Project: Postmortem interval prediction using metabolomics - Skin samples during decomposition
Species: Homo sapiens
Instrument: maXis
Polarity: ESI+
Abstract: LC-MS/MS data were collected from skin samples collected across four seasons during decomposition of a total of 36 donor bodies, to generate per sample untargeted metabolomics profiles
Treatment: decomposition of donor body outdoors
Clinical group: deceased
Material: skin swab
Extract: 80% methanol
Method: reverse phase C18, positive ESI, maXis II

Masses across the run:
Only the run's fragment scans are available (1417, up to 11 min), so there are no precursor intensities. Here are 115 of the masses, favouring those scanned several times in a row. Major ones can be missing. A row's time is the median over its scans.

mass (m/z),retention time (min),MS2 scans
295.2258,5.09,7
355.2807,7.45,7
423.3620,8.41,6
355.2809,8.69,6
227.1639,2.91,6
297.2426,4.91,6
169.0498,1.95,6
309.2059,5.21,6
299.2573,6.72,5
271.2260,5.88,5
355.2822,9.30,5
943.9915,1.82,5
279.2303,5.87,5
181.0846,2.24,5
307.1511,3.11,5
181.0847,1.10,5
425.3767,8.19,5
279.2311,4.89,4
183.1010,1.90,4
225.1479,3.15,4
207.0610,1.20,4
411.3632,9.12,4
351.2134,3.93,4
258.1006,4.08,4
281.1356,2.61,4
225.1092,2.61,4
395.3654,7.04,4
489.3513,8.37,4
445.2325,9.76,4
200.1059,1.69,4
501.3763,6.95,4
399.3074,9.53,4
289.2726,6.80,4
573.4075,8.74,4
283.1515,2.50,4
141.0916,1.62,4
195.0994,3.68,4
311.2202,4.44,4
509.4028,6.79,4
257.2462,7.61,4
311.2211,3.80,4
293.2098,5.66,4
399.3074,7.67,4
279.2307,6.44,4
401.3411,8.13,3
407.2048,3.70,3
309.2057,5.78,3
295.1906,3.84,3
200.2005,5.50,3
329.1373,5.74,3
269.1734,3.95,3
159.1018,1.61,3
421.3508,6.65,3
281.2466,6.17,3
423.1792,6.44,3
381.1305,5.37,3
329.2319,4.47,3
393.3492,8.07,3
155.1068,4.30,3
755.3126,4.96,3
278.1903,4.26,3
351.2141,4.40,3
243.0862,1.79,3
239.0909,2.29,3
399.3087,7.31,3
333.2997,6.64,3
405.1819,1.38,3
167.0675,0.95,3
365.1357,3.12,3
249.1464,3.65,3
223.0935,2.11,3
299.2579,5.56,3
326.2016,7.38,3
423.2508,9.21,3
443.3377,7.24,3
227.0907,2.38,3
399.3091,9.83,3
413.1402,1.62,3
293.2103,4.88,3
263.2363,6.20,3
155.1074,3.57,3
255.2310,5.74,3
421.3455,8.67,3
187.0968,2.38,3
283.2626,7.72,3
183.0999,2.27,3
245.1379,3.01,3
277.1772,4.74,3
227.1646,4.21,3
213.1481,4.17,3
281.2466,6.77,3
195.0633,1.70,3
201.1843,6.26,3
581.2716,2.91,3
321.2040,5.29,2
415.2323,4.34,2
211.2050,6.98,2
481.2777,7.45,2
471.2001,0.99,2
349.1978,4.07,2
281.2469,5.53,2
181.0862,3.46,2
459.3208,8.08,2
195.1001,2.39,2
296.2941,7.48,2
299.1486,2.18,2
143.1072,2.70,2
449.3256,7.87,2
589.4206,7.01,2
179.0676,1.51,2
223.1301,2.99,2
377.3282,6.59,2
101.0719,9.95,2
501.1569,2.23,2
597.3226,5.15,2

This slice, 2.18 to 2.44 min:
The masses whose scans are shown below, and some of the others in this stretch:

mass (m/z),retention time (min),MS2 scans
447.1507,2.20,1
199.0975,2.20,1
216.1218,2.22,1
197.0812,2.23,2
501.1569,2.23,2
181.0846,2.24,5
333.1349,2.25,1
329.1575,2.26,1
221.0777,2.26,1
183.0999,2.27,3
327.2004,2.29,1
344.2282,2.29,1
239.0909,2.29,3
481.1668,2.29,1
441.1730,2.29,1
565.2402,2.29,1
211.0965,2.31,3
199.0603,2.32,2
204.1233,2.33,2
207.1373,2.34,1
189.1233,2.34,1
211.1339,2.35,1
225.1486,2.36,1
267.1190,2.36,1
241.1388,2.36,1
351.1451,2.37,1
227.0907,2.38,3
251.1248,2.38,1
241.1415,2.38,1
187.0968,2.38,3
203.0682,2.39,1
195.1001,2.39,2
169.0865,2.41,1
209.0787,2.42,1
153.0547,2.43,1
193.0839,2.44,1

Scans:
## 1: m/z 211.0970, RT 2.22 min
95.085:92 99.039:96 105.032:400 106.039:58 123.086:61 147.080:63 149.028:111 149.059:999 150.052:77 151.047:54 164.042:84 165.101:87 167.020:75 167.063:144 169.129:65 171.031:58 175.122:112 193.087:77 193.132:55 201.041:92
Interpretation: Best ion formula, uncertain: C11H15O4+.
Possible structures for C11H14O4 [M+H]+ (probability):
  46% 2-(2-Hydroxyethoxy)ethyl benzoate, O=C(OCCOCCO)c1ccccc1
  54% other
Peak formulas, by exact mass:
  193.087 C11H13O3+ loss of H2O
  149.059 C9H9O2+ loss of C2H6O2
  147.080 C10H11O+ loss of CH2O2 + H2O
  105.032 C7H5O+ loss of C4H10O3
  95.085 C7H11+ loss of C4H4O4

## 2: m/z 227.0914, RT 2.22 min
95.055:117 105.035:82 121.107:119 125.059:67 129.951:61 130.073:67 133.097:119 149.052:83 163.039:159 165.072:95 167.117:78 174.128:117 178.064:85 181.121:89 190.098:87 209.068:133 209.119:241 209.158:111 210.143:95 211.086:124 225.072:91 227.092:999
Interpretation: Best ion formula, uncertain: C11H15O5+. This scan alone may not settle the call.

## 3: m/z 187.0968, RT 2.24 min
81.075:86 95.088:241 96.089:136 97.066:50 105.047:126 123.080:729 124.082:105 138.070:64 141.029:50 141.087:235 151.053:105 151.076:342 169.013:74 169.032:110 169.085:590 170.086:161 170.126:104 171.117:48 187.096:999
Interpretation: Ion C9H15O4+, likely [M+H]+ of C9H14O4; structure open. This scan alone may not settle the call.
Peak formulas, by exact mass:
  187.096 C9H15O4+ (precursor)
  169.085 C9H13O3+ loss of H2O
  151.076 C9H11O2+ loss of 2 H2O
  123.080 C8H11O+ loss of CH2O2 + H2O
  97.066 C6H9O+ loss of C3H6O3

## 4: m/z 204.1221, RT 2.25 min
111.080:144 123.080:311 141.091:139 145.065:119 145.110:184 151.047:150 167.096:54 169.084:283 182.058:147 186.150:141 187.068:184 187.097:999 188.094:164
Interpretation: Elutes with scan 3, and the two masses fit one molecule, C9H14O4, as [M+H]+ there and [M+NH4]+ here. That would make the ion C9H18NO4+.
Peak formulas, by exact mass:
  187.097 C9H15O4+ loss of NH3
  141.091 C8H13O2+ loss of CH5NO2
  123.080 C8H11O+
  111.080 C7H11O+ loss of C2H7NO3

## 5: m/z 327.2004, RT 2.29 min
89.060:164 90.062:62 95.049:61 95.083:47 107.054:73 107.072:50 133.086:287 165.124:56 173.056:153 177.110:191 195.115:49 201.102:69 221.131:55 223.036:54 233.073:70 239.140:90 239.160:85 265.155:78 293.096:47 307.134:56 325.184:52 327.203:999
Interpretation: Tentatively heptaethylene glycol, OCCOCCOCCOCCOCCOCCOCCO (C14H30O8, [M+H]+).

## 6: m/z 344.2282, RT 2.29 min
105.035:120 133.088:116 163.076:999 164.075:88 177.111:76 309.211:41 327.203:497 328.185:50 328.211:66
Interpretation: Elutes with scan 5, and together they fit one molecule, C14H30O8, as [M+H]+ there and [M+NH4]+ here. Likely heptaethylene glycol, OCCOCCOCCOCCOCCOCCOCCO (C14H30O8, [M+NH4]+).
Possible structures for C14H30O8 [M+NH4]+ (probability):
  88% heptaethylene glycol, OCCOCCOCCOCCOCCOCCOCCO
  12% other
Peak formulas, by exact mass:
  327.203 C14H31O8+ loss of NH3
  177.111 C8H17O4+ (*CCOCCOCCOCCO)
  163.076 C10H11O2+
  133.088 C6H13O3+ (*CCOCCOCCO)
  105.035 C7H5O+

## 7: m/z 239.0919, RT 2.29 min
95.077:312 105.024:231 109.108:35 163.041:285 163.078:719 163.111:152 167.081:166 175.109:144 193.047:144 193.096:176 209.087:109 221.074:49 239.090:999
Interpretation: Best ion formula, uncertain: C12H15O5+. This scan alone may not settle the call. Much of the strong signal is not assigned to this ion.

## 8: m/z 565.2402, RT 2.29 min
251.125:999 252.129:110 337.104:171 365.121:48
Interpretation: Best ion formula, uncertain: C30H38NaO9+.
Peak formulas, by exact mass:
  251.125 C12H20NaO4+

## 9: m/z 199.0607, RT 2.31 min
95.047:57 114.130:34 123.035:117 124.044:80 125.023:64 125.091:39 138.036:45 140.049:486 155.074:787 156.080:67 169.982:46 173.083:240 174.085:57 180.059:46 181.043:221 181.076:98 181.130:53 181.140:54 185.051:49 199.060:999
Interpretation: Ion C9H11O5+, likely [M+H]+ of C9H10O5; structure open.

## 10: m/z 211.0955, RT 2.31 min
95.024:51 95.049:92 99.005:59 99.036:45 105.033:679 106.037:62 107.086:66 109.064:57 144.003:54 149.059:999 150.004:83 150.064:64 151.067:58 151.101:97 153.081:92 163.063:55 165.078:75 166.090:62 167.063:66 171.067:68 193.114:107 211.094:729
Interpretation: Tentative formulas, best first: C11H15O4+, score 0.67. The first would be C11H14O4 as [M+H]+. If C11H15O4+: assigned ions: 171.067 C8H11O4+, 149.059 C9H9O2+, 109.064 C7H9O+, 107.086 C8H11+, 105.033 C7H5O+, 95.049 C6H7O+. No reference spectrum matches.

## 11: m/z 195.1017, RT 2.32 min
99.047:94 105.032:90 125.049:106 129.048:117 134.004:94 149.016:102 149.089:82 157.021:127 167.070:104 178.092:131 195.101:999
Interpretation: Best ion formula, uncertain: C11H15O3+. This scan alone may not settle the call.

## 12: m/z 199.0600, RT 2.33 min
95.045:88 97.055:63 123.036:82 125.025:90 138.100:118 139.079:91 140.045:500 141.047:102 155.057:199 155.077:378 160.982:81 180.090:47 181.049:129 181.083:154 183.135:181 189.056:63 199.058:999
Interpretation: Ion formula C9H11O5+; adduct and structure open. Much of the strong signal is not assigned to this ion.

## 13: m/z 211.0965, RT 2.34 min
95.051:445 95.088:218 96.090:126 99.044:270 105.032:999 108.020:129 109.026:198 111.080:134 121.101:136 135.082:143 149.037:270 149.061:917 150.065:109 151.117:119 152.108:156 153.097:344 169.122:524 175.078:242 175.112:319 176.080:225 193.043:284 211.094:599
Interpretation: Ion C11H15O4+, likely [M+H]+ of C11H14O4; structure open.

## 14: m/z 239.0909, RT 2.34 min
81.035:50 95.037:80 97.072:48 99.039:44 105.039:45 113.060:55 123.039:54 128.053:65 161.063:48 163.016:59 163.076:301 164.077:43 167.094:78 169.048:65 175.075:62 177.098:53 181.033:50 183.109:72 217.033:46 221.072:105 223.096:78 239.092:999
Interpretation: Best ion formula, uncertain: C12H15O5+. This scan alone may not settle the call.

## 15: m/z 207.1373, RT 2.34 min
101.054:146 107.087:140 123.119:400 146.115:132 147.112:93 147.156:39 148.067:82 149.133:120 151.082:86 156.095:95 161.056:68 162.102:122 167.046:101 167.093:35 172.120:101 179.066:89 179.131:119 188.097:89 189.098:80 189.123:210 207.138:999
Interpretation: Ion formula C13H19O2+; adduct and structure open. This scan alone may not settle the call.

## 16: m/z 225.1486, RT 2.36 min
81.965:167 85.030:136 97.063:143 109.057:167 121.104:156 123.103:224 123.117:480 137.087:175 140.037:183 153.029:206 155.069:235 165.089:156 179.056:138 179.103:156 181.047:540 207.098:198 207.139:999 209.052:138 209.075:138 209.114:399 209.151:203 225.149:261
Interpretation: Best ion formula, uncertain: C13H21O3+. Much of the strong signal is not assigned to this ion.

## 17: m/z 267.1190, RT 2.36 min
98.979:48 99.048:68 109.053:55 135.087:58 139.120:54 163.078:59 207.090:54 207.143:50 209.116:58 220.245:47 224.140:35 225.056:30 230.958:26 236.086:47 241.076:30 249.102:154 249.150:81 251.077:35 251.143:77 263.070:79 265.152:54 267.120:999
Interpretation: Best ion formula, uncertain: C14H19O5+. This scan alone may not settle the call.

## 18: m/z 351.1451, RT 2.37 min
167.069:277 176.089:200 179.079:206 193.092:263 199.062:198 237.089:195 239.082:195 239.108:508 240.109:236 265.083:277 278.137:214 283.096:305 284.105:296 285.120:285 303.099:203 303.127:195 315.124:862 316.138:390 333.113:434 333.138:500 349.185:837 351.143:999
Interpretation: Neutral losses: H2O to 333.138, 2 H2O to 315.124. No confident formula. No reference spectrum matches.

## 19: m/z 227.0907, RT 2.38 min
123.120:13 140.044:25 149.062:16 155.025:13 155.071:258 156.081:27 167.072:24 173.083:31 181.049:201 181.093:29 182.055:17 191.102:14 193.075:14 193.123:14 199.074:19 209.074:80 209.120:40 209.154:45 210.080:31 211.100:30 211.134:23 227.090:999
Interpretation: Ion C11H15O5+, likely [M+H]+ of C11H14O5; structure open.
Possible structures for C11H14O5 [M+H]+ (probability):
  29% COc1cc(C(=O)CCO)cc(OC)c1O
  71% other
Peak formulas, by exact mass:
  227.090 C11H15O5+ (precursor)
  181.049 C9H9O4+ loss of C2H6O
  167.072 C9H11O3+ loss of C2H4O2
  155.071 C8H11O3+ loss of C3H4O2

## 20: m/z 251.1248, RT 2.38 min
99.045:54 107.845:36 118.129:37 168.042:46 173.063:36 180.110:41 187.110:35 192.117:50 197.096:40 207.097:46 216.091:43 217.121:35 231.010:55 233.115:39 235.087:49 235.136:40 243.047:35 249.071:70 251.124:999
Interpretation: Best ion formula, uncertain: C12H20NaO4+. This ion alone may not settle the call.

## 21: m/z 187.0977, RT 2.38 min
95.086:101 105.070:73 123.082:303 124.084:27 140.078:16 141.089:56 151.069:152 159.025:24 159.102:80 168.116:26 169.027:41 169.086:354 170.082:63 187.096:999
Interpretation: Ion C9H15O4+, likely [M+H]+ of C9H14O4; structure open. This scan alone may not settle the call.
Peak formulas, by exact mass:
  187.096 C9H15O4+ (precursor)
  169.086 C9H13O3+ loss of H2O
  159.102 C8H15O3+ loss of CO
  123.082 C8H11O+ loss of CH2O2 + H2O
  105.070 C8H9+
  95.086 C7H11+ loss of C2H4O4

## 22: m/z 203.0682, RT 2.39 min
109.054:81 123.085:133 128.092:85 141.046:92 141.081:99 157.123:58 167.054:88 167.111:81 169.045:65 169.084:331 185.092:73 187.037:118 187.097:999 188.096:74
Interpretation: Best ion formula, uncertain: C10H12NaO3+. This ion alone may not settle the call. Much of the strong signal is not assigned to this ion.

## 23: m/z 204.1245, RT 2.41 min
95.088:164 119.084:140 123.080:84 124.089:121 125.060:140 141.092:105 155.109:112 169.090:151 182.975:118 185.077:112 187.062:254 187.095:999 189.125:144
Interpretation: Elutes with scan 3, and the two masses fit one molecule, C9H14O4, as [M+H]+ there and [M+NH4]+ here. The ion is then C9H18NO4+.
Possible structures for C9H14O4 [M+NH4]+ (probability):
  11% 5-(2-Methylpropyl)tetrahydro-2-oxo-3-furancarboxylic acid, CC(C)CC1CC(C(=O)O)C(=O)O1
  4% 5-Butyltetrahydro-2-oxo-3-furancarboxylic acid, CCCCC1CC(C(=O)O)C(=O)O1
  3% 3-(Carboxymethyl)-2,2-dimethylcyclobutanecarboxylic acid, CC1(C)C(CC(=O)O)CC1C(=O)O
  3% 4-butyl-5-oxooxolane-2-carboxylic acid, CCCCC1CC(C(=O)O)OC1=O
  79% other
Peak formulas, by exact mass:
  187.095 C9H15O4+ loss of NH3
  141.092 C8H13O2+ loss of CH5NO2
  125.060 C7H9O2+
  123.080 C8H11O+

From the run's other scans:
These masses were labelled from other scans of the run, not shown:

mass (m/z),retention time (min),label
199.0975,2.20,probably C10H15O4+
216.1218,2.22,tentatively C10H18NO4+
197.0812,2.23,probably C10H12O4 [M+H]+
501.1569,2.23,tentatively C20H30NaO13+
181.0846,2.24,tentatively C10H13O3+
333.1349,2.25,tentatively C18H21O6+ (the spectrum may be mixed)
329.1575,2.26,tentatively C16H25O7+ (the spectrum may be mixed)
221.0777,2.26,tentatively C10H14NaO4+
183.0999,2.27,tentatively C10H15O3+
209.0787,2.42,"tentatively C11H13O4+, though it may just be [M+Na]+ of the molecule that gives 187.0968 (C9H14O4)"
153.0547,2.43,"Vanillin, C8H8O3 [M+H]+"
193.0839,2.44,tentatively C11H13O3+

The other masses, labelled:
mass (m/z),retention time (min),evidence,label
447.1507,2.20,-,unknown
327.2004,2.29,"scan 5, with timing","probably [M+H]+ of the molecule that gives 344.2282 (likely heptaethylene glycol), usually a lab contaminant"
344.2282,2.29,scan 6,"likely heptaethylene glycol, C14H30O8 [M+NH4]+, usually a lab contaminant"
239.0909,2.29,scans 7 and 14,tentatively C12H15O5+ (the spectrum may be mixed)
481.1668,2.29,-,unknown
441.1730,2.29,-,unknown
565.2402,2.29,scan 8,tentatively C30H38NaO9+
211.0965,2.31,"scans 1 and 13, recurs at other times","probably C11H14O4 [M+H]+ (perhaps background, or a peak's tail)"
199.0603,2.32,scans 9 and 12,probably C9H10O5 [M+H]+
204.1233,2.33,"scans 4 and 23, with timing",probably [M+NH4]+ of the molecule that gives 187.0968 (C9H14O4)
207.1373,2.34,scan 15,probably C13H19O2+
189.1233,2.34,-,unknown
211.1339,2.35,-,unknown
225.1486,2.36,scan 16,tentatively C13H21O3+ (the spectrum may be mixed)
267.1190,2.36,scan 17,tentatively C14H19O5+
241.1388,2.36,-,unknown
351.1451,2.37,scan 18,unknown
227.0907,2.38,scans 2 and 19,probably C11H14O5 [M+H]+
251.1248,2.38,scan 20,tentatively C12H20NaO4+
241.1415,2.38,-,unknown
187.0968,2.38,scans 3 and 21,probably C9H14O4 [M+H]+
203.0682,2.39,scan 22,tentatively C10H12NaO3+ (the spectrum may be mixed)
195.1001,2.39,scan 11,tentatively C11H15O3+
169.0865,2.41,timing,probably [M+H-H2O]+ of the molecule that gives 187.0968 (C9H14O4)

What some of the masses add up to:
- At 2.29 min, 2 masses probably come from one molecule, likely heptaethylene glycol (C14H30O8), usually a lab contaminant: 344.2282 [M+NH4]+ and 327.2004 [M+H]+.
- At 2.38 min, 3 masses probably come from one molecule, C9H14O4: 187.0968 [M+H]+, 204.1233 [M+NH4]+ and 169.0865 [M+H-H2O]+.